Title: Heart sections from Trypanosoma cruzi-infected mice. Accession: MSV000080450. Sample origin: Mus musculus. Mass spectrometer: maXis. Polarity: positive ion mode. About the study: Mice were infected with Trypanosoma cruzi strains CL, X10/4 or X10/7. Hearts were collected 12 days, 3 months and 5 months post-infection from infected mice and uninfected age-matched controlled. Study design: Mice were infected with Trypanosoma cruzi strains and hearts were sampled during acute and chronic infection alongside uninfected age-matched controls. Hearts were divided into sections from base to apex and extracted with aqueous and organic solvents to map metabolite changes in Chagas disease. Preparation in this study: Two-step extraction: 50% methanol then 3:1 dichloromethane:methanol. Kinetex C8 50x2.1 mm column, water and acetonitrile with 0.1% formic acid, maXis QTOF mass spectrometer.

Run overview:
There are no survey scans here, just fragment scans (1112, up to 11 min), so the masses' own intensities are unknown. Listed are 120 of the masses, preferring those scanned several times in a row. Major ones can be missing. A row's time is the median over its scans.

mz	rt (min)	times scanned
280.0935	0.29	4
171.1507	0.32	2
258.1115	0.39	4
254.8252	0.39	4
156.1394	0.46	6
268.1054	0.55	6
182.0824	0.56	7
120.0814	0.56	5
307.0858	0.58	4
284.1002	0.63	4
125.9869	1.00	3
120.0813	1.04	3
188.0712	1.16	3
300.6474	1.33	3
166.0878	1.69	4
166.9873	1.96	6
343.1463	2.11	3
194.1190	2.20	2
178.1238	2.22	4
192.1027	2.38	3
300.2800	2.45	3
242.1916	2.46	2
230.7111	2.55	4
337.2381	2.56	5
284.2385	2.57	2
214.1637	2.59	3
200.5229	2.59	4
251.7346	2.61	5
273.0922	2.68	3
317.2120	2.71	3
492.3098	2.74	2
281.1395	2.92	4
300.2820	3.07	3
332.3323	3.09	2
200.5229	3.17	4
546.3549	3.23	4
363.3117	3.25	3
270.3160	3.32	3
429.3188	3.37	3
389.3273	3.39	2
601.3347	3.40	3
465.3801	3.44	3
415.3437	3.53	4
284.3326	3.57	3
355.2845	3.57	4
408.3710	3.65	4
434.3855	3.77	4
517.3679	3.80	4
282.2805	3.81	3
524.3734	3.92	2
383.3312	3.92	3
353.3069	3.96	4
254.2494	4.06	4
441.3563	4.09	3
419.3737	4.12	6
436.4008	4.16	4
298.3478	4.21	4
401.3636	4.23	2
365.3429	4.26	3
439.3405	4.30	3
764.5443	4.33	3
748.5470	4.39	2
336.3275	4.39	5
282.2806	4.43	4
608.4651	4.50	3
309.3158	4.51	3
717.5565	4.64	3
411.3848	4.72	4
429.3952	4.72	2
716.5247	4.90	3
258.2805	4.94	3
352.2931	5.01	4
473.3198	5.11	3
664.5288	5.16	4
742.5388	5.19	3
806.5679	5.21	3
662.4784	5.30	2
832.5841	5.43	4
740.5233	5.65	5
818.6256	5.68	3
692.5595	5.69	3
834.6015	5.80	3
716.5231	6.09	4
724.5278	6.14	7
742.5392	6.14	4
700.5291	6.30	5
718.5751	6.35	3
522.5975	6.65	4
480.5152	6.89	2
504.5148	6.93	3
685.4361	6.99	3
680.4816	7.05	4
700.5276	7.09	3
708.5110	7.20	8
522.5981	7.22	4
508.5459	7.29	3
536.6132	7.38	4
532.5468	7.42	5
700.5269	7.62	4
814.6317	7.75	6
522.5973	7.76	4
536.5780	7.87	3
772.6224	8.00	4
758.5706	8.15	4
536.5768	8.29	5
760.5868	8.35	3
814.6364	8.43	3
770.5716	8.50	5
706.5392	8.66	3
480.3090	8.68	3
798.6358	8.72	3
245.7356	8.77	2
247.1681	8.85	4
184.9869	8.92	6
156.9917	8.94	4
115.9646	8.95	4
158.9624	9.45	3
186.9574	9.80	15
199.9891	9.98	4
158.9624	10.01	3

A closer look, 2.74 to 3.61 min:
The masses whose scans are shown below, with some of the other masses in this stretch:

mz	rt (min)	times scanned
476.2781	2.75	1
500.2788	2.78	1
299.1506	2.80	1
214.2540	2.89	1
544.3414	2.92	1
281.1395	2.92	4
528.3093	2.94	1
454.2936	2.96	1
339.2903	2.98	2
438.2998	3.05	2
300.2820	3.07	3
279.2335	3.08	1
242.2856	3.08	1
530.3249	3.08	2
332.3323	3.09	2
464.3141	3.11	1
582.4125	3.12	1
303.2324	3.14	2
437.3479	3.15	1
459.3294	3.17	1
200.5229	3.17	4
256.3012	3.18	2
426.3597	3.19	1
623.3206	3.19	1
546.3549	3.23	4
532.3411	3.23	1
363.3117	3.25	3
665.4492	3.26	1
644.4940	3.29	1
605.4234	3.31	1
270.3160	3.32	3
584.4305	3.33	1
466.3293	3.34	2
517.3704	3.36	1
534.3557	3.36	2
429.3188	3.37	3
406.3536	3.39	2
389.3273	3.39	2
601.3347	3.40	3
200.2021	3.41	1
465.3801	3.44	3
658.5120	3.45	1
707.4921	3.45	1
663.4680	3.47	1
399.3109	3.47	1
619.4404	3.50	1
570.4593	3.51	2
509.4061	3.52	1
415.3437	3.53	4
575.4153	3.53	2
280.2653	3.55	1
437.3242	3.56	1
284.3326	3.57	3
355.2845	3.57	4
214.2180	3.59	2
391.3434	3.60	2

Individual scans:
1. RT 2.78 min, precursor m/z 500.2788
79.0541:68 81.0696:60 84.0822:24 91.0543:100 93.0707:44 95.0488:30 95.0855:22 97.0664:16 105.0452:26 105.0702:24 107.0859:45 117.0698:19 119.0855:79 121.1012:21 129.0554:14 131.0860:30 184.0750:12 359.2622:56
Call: Ion formula C25H43NO7P+; adduct and structure open. Likely class: Glycerophospholipids.
Annotated peaks: 359.2622 C23H35O3+; 131.0860 C10H11+; 129.0554 C6H9O3+; 121.1012 C9H13+; 119.0855 C9H11+; 117.0698 C9H9+; 107.0859 C8H11+; 105.0702 C8H9+; 97.0664 C6H9O+; 95.0855 C7H11+; 95.0488 C6H7O+; 93.0707 C7H9+; 91.0543 C7H7+; 84.0822 C5H10N+; 81.0696 C6H9+; 79.0541 C6H7+

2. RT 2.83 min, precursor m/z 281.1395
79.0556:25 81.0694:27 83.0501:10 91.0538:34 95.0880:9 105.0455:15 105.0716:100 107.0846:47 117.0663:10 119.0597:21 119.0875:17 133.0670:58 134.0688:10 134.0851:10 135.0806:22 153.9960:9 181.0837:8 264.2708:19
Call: Tentative composition C15H21O5+.
Annotated peaks: 135.0806 C9H11O+; 119.0875 C9H11+; 107.0846 C8H11+; 105.0716 C8H9+; 91.0538 C7H7+; 83.0501 C5H7O+; 81.0694 C6H9+; 79.0556 C6H7+

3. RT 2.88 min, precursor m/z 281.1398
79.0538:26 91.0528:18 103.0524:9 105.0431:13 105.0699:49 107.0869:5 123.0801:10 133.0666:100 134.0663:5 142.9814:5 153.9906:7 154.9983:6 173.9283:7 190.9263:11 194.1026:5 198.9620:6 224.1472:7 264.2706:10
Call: C15H21O5+; most likely C15H20O5 as [M+H]+. No structure assigned.
Annotated peaks: 133.0666 C9H9O+; 123.0801 C8H11O+; 107.0869 C8H11+; 105.0699 C8H9+; 79.0538 C6H7+

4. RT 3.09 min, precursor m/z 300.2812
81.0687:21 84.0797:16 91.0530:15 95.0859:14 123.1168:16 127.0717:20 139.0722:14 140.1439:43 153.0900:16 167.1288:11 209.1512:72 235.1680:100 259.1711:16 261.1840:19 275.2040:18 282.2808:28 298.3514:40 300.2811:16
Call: Fragments with one fitting formula: 95.0859 C7H11+, 84.0797 C5H10N+. Commonly read as 84.0797 (lysine or pipecolate immonium), though other structures fit.

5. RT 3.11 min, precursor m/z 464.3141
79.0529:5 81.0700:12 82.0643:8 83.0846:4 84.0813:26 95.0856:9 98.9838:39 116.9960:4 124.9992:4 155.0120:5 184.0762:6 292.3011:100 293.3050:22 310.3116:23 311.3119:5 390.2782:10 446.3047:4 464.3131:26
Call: Level 3: C23H46NO6P | [M+H]+ | LPE O-18:2 or isomer. Compound class: ether lysophosphatidylethanolamine.
Annotated peaks: 464.3131 C23H47NO6P+ precursor; 390.2782 C20H41NO4P+ loss of C3H6O2; 310.3116 C20H40NO+; 292.3011 C20H38N+; 98.9838 H4O4P+; 95.0856 C7H11+; 84.0813 C5H10N+; 83.0846 C6H11+; 82.0643 C5H8N+; 81.0700 C6H9+; 79.0529 C6H7+

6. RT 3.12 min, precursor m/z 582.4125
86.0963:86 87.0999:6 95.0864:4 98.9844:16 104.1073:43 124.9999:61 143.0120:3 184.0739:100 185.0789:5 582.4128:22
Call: Ion formula C29H61NO8P+; adduct and structure open. Likely class: Glycerophospholipids.
Annotated peaks: 582.4128 C29H61NO8P+ precursor; 104.1073 C5H14NO+; 98.9844 H4O4P+; 95.0864 C7H11+; 86.0963 C5H12N+

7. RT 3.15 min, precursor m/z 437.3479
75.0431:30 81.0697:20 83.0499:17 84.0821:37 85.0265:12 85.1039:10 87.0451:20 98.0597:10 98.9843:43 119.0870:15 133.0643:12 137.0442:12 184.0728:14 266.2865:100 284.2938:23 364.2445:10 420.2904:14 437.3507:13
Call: Fragments with one fitting formula: 87.0451 C4H7O2+, 84.0821 C5H10N+, 75.0431 C3H7O2+. Commonly read as 84.0821 (lysine or pipecolate immonium), though other structures fit.

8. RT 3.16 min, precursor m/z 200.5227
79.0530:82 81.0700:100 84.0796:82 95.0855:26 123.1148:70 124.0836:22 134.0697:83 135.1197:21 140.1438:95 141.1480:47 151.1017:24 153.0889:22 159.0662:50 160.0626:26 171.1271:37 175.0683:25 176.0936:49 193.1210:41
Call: No annotation.

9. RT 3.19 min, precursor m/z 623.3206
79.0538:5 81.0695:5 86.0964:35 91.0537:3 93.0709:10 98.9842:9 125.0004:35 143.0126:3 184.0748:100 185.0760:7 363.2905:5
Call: Fragments with one fitting formula: 93.0709 C7H9+, 86.0964 C5H12N+.

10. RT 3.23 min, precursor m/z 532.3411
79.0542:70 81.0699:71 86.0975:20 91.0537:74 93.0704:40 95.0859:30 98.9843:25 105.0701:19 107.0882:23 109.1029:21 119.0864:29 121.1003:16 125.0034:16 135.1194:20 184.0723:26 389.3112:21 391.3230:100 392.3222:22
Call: Ion formula C27H51NO7P+; adduct and structure open. Likely class: Glycerophospholipids.
Annotated peaks: 391.3230 C25H43O3+; 121.1003 C9H13+; 119.0864 C9H11+; 109.1029 C8H13+; 105.0701 C8H9+; 98.9843 H4O4P+; 95.0859 C7H11+; 93.0704 C7H9+; 91.0537 C7H7+; 86.0975 C5H12N+; 81.0699 C6H9+; 79.0542 C6H7+

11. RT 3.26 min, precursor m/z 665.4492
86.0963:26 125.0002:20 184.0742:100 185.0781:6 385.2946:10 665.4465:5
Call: C33H66N2O9P+; most likely C33H65N2O9P as [M+H]+. No structure assigned. Likely class: Glycerophospholipids.
Chance of each structure for C33H65N2O9P [M+H]+: CCCCCCCCCCCCCCCC(=O)OCC(COP(=O)([O-])OCC[N+](C)(C)C)OC(=O)CCCCCCCC(N)=O: 43%; something else: 57%
Annotated peaks: 665.4465 C33H66N2O9P+ precursor; 385.2946 C22H41O5+; 86.0963 C5H12N+

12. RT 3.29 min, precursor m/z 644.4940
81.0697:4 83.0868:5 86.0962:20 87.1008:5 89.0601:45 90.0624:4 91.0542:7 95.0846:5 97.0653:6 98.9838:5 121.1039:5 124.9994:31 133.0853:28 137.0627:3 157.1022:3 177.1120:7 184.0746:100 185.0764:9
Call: Fragments with one fitting formula: 89.0601 C4H9O2+, 86.0962 C5H12N+. Commonly read as 89.0601 (polyethylene glycol unit), though other structures fit.

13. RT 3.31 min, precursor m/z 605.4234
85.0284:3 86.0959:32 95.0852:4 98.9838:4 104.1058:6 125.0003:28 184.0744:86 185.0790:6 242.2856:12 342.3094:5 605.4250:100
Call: Fragments with one fitting formula: 104.1058 C5H14NO+, 86.0959 C5H12N+.

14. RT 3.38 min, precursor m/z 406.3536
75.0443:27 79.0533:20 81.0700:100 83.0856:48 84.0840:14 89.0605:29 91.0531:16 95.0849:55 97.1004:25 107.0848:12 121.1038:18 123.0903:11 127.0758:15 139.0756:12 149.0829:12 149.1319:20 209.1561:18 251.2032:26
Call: Tentative composition C22H48NO5+. Another ion of the same compound would help confirm this.
Annotated peaks: 209.1561 C13H21O2+; 149.1319 C11H17+; 149.0829 C6H13O4+; 139.0756 C8H11O2+; 127.0758 C7H11O2+; 107.0848 C8H11+; 97.1004 C7H13+; 95.0849 C7H11+; 91.0531 C7H7+; 83.0856 C6H11+; 81.0700 C6H9+; 79.0533 C6H7+; 75.0443 C3H7O2+

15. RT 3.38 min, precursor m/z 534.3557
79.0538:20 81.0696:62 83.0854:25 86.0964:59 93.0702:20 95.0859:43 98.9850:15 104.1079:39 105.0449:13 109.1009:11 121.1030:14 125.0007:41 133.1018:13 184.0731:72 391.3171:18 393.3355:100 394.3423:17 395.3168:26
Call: Ion formula C27H53NO7P+; adduct and structure open. Likely class: Glycerophospholipids.
Annotated peaks: 395.3168 C24H43O4+; 394.3423 C21H49NO3P+; 393.3355 C25H45O3+; 133.1018 C10H13+; 121.1030 C9H13+; 109.1009 C8H13+; 104.1079 C5H14NO+; 98.9850 H4O4P+; 95.0859 C7H11+; 93.0702 C7H9+; 86.0964 C5H12N+; 83.0854 C6H11+; 81.0696 C6H9+; 79.0538 C6H7+

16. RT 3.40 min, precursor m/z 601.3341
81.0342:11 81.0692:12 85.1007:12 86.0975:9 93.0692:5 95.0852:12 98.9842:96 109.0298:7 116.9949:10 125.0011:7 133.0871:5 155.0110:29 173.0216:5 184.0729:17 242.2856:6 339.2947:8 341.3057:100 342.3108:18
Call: Probably LPI 18:0, C27H53O12P, as [M+H]+.
Annotated peaks: 341.3057 C21H41O3+; 173.0216 C3H10O6P+; 155.0110 C3H8O5P+; 133.0871 C6H13O3+; 109.0298 C6H5O2+; 98.9842 H4O4P+; 95.0852 C7H11+; 93.0692 C7H9+; 85.1007 C6H13+; 81.0692 C6H9+; 81.0342 C5H5O+

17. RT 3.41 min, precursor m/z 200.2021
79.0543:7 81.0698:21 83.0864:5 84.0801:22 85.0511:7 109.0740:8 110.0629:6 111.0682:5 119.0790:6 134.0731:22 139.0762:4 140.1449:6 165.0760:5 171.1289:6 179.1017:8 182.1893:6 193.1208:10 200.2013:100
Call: Tentative composition C12H26NO+.

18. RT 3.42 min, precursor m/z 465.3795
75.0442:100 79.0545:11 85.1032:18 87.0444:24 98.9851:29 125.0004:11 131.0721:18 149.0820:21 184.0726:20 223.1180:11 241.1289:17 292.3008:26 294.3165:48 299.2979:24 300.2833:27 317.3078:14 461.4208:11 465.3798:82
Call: Fragments with one fitting formula: 87.0444 C4H7O2+, 75.0442 C3H7O2+.

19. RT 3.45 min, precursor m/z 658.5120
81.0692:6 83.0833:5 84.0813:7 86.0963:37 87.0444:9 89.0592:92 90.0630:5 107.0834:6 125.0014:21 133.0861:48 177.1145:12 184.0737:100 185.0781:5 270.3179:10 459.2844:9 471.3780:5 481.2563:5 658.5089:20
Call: Fragments with one fitting formula: 89.0592 C4H9O2+, 87.0444 C4H7O2+, 86.0963 C5H12N+, 84.0813 C5H10N+. Commonly read as 89.0592 (polyethylene glycol unit), though other structures fit.

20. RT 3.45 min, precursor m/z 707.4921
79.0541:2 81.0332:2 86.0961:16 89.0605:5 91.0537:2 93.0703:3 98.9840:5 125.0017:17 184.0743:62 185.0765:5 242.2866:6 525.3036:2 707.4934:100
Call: Fragments with one fitting formula: 89.0605 C4H9O2+, 86.0961 C5H12N+.

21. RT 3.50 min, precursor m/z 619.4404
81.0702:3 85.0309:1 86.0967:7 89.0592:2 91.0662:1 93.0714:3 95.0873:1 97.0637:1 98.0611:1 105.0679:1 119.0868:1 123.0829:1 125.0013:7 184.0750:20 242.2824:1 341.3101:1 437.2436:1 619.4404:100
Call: Fragments with one fitting formula: 95.0873 C7H11+, 93.0714 C7H9+, 89.0592 C4H9O2+, 86.0967 C5H12N+.

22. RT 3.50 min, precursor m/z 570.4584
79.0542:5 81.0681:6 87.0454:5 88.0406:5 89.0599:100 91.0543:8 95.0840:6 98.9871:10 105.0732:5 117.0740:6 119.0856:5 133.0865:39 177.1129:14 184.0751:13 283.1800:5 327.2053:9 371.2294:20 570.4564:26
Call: C29H64NO9+; most likely C29H60O9 as [M+NH4]+. No structure assigned.
Chance of each structure for C29H60O9 [M+NH4]+: CCCCCCCCCCCC(C)OCCOCCOCCOCCOCCOCCOCCOCCO: 33%; CCCCCCCCCCCCCOCCOCCOCCOCCOCCOCCOCCOCCO: 11%; something else: 56%
Annotated peaks: 570.4564 C29H64NO9+ precursor; 371.2294 C16H35O9+; 327.2053 C14H31O8+; 177.1129 C8H17O4+; 133.0865 C6H13O3+; 119.0856 C9H11+; 91.0543 C7H7+; 89.0599 C4H9O2+; 87.0454 C4H7O2+; 79.0542 C6H7+

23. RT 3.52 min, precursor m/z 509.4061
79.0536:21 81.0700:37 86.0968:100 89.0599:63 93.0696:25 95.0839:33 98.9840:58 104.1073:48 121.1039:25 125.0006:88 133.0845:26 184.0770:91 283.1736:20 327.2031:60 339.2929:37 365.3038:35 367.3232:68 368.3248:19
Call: Fragments with one fitting formula: 104.1073 C5H14NO+, 89.0599 C4H9O2+, 86.0968 C5H12N+. Commonly read as 104.1073 (choline), 89.0599 (polyethylene glycol unit), 86.0968 (leucine or isoleucine immonium), though other structures fit.

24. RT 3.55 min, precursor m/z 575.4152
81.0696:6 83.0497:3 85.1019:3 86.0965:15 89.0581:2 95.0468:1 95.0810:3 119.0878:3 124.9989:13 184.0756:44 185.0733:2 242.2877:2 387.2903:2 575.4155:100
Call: Appears at about the same time as scan 22, and the two masses fit one molecule, C29H60O9, as [M+NH4]+ there and [M+Na]+ here. Going by this scan only: Fragments with one fitting formula: 86.0965 C5H12N+, 85.1019 C6H13+.

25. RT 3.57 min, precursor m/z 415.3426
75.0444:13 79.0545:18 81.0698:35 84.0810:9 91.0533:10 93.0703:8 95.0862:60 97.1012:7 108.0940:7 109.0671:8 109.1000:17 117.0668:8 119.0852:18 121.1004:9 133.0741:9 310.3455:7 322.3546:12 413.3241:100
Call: Tentative composition C24H47O5+. The call may need more than this one scan.
Annotated peaks: 121.1004 C9H13+; 119.0852 C9H11+; 109.1000 C8H13+; 97.1012 C7H13+; 95.0862 C7H11+; 93.0703 C7H9+; 91.0533 C7H7+; 81.0698 C6H9+; 79.0545 C6H7+; 75.0444 C3H7O2+

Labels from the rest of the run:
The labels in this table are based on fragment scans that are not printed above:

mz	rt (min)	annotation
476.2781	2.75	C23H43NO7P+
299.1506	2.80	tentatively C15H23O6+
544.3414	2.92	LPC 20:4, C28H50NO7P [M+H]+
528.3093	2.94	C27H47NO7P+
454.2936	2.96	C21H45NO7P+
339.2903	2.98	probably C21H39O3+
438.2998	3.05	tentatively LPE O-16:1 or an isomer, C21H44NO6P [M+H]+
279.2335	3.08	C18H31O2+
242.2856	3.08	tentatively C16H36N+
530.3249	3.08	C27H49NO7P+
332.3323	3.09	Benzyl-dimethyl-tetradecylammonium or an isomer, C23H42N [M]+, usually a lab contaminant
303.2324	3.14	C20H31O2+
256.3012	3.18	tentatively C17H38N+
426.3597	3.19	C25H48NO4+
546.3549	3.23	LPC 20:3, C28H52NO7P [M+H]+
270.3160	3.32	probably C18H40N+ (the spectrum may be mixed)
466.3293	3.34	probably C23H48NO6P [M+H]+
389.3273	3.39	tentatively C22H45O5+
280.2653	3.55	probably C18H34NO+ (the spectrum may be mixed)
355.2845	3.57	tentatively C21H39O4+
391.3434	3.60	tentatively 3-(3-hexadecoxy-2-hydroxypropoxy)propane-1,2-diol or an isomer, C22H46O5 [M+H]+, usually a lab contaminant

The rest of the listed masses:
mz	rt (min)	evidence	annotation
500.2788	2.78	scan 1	C25H43NO7P+
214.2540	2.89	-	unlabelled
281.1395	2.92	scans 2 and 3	probably C15H20O5 [M+H]+
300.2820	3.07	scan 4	unlabelled
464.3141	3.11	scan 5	tentatively LPE O-18:2 or an isomer, C23H46NO6P [M+H]+
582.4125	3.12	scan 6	C29H61NO8P+
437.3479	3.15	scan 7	unlabelled
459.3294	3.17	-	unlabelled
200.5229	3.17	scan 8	unlabelled
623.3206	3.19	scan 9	unlabelled
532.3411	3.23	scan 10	C27H51NO7P+
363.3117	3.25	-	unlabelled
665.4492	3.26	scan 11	probably C33H65N2O9P [M+H]+
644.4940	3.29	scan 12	unlabelled
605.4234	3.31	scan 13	unlabelled
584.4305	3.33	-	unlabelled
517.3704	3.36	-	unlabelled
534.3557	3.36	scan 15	C27H53NO7P+
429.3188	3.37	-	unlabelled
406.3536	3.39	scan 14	tentatively C22H48NO5+
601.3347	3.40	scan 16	likely LPI 18:0, C27H53O12P [M+H]+
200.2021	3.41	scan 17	tentatively C12H26NO+
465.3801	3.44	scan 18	unlabelled
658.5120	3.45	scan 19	unlabelled
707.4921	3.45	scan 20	unlabelled
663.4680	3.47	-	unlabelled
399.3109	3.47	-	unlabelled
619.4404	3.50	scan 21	unlabelled
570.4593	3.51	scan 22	probably C29H60O9 [M+NH4]+
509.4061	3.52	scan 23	unlabelled
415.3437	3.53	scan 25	tentatively C24H47O5+
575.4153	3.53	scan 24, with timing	probably [M+Na]+ of the molecule that gives 570.4593 (C29H60O9)
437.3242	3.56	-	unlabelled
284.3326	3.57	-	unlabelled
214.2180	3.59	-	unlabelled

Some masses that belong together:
- At 3.51 min, 2 masses probably come from one molecule, C29H60O9: 570.4593 [M+NH4]+ and 575.4153 [M+Na]+.